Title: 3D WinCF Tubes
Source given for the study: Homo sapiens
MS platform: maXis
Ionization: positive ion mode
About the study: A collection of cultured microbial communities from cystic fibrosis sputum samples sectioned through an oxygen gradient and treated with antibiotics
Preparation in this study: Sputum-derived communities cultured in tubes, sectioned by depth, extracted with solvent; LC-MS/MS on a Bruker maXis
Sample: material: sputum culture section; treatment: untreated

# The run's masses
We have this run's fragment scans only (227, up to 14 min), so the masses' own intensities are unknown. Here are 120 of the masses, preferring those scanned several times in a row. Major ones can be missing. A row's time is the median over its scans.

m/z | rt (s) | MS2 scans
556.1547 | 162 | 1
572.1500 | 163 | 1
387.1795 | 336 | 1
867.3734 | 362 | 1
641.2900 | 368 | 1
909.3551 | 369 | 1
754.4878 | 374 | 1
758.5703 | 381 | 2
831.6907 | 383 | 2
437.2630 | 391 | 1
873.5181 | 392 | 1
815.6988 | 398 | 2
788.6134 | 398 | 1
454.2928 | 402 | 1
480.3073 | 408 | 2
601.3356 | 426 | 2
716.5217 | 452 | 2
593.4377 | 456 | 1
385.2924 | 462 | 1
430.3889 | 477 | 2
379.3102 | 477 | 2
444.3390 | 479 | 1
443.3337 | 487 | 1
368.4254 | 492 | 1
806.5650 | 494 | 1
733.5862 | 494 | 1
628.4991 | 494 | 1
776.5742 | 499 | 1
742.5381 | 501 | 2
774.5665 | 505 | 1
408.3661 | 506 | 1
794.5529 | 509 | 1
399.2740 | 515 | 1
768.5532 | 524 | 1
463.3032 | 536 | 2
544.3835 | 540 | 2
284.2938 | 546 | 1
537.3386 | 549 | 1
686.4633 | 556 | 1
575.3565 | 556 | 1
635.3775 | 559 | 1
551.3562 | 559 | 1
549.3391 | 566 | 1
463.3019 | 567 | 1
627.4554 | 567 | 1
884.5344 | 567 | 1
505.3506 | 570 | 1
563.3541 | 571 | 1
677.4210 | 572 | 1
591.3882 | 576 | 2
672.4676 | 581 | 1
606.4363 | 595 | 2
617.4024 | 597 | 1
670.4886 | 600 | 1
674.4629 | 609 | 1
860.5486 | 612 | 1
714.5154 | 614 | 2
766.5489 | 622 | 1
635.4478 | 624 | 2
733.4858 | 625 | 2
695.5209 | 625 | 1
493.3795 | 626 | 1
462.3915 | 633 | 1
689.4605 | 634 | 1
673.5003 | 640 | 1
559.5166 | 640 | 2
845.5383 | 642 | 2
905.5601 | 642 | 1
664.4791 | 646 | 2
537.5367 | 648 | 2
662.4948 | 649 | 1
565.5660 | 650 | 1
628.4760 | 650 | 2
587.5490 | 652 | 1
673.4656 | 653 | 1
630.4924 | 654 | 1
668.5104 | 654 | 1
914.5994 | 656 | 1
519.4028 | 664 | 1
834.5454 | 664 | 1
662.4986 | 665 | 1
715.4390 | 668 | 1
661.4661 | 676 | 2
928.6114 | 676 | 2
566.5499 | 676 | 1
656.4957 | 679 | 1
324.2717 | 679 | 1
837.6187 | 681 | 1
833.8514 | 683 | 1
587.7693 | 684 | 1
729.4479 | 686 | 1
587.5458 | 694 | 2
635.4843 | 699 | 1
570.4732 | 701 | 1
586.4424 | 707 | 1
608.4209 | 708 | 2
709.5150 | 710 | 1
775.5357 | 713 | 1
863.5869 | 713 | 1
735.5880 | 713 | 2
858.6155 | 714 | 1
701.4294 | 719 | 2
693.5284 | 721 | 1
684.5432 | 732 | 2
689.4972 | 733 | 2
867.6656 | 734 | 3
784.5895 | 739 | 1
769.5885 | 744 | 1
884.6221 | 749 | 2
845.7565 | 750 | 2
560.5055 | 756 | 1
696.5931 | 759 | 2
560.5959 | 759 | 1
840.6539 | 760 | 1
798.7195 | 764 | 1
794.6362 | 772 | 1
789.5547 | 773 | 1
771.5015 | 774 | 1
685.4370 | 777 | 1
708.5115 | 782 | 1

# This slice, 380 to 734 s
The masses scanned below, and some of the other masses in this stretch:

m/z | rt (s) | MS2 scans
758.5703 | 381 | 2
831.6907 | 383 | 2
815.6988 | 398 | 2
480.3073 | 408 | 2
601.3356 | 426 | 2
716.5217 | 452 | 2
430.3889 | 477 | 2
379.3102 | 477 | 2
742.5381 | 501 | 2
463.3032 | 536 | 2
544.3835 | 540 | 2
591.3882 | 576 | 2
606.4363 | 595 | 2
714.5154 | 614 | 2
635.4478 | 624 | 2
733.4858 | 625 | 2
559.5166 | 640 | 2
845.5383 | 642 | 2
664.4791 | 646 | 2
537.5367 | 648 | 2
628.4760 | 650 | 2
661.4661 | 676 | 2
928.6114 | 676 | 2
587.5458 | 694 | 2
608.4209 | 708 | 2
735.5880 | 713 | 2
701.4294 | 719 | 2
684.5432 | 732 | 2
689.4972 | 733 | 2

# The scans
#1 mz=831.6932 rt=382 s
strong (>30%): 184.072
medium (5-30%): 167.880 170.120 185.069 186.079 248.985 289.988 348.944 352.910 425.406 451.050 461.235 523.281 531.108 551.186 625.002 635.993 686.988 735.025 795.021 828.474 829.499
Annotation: Ion formula probably C47H96N2O7P+. This scan alone may not settle the call.

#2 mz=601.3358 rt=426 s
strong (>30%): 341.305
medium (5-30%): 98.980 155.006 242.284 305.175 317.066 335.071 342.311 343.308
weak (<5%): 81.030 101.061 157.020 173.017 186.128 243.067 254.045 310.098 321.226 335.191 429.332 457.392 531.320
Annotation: Likely the lipid LPI 18:0 (C27H53O12P, [M+H]+). Estimated probability 0.75.
Peaks: 101.061: C5H9O2+; 305.175: C18H25O4+; 321.226: C16H33O6+; 335.071: C9H20O11P+; 341.305: C21H41O3+

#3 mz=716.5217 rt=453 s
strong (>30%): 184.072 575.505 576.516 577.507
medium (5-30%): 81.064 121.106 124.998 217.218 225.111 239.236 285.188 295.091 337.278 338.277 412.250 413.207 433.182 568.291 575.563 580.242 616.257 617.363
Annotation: Ion formula probably C39H75NO8P+.

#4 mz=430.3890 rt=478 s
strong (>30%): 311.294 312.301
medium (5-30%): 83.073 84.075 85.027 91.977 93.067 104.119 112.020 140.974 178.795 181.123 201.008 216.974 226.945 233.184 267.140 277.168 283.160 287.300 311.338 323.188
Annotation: Ion formula probably C25H52NO4+. Estimated probability 0.81.
Peaks: 85.027: C4H5O2+; 181.123: C11H17O2+; 311.294: C20H39O2+

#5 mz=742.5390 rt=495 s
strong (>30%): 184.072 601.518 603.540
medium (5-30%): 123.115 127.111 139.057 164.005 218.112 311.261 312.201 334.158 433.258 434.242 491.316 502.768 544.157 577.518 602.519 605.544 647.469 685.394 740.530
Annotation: Ion formula probably C41H77NO8P+. Estimated probability 0.75.
Peaks: 127.111: C8H15O+; 577.518: C37H69O4+; 601.518: C39H69O4+

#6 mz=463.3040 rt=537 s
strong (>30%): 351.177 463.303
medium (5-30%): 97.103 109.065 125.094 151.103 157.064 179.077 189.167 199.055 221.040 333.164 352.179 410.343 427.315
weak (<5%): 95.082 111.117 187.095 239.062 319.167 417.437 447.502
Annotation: Low-mass fragments fit 111.117 C8H15+.

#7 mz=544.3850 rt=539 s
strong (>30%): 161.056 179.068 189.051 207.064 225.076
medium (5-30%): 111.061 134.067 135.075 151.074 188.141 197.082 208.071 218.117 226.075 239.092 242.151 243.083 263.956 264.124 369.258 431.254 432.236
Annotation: Ion formula probably C29H54NO8+. Another ion of the same compound would help confirm this.

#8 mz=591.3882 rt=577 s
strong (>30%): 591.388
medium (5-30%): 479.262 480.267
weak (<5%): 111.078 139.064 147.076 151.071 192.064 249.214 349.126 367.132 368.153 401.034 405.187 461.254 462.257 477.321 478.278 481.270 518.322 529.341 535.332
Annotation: Ion formula probably C34H55O8+. Estimated probability 0.58.
Peaks: 349.126: C18H21O7+; 405.187: C22H29O7+; 461.254: C26H37O7+; 477.321: C28H45O6+; 479.262: C26H39O8+; 591.388: precursor

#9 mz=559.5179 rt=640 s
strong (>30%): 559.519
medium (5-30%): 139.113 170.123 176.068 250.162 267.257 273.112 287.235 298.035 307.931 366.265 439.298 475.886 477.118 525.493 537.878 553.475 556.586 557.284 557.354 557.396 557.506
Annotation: Ion formula probably C34H68N2NaO2+. Another ion of the same compound would help confirm this.

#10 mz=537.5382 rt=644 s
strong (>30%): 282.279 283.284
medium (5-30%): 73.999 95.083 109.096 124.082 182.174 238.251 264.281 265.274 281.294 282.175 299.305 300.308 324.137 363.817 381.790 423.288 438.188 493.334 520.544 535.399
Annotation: Likely formula C34H68N2O2 ([M+H]+, ion C34H69N2O2+). This scan alone may not settle the call. Estimated probability 0.72.
Ranked candidates for C34H68N2O2 [M+H]+: N-[2-(hexadecanoylamino)ethyl]hexadecanamide, CCCCCCCCCCCCCCCC(=O)NCCNC(=O)CCCCCCCCCCCCCCC (22%); 2-hexyl-N-[2-(2-hexyldecanoylamino)ethyl]decanamide, CCCCCCCCC(CCCCCC)C(=O)NCCNC(=O)C(CCCCCC)CCCCCCCC (3%); other (75%)
Peaks: 238.251: C16H32N+; 281.294: C18H37N2+; 282.279: C18H36NO+; 299.305: C18H39N2O+

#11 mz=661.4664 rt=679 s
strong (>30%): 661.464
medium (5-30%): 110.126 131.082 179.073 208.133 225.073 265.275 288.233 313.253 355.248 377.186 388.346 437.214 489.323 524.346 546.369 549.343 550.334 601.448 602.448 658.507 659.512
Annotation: Ion formula probably C37H66NaO8+. Another ion of the same compound would help confirm this.

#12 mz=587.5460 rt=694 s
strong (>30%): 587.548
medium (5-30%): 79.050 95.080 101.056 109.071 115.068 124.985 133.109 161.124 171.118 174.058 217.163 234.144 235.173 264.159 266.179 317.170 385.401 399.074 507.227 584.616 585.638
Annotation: Ion formula C36H72N2NaO2+; adduct and structure open. Another ion of the same compound would help confirm this.

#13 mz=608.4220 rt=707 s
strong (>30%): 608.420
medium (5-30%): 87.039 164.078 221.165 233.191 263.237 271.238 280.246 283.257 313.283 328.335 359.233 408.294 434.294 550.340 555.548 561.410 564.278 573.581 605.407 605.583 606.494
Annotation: Ion formula probably C38H55N3NaO2+. Another ion of the same compound would help confirm this.

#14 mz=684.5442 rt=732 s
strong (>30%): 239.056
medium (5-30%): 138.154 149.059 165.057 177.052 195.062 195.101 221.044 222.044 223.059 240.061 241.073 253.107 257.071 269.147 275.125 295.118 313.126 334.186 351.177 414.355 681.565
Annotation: Unknown.

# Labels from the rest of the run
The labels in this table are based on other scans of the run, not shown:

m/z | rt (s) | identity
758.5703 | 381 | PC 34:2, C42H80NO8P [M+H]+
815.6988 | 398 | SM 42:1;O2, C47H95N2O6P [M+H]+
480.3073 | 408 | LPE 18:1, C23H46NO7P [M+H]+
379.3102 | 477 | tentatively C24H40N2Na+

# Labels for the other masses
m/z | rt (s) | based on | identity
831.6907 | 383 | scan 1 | tentatively C47H96N2O7P+
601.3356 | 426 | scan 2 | likely LPI 18:0, C27H53O12P [M+H]+
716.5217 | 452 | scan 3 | tentatively C39H75NO8P+
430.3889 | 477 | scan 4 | tentatively C25H52NO4+
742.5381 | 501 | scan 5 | tentatively C41H77NO8P+
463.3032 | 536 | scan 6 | not assigned
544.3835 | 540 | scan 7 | tentatively C29H54NO8+
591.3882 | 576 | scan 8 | tentatively C34H55O8+
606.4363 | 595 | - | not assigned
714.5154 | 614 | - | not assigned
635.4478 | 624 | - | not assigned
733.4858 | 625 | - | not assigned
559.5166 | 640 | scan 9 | tentatively C34H68N2NaO2+
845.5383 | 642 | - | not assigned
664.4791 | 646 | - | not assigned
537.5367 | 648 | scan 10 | probably C34H68N2O2 [M+H]+
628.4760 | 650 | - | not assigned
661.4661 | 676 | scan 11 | tentatively C37H66NaO8+
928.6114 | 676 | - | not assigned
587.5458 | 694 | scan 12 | probably C36H72N2NaO2+
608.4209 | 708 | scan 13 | tentatively C38H55N3NaO2+
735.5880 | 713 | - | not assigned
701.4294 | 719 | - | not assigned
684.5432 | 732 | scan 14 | not assigned
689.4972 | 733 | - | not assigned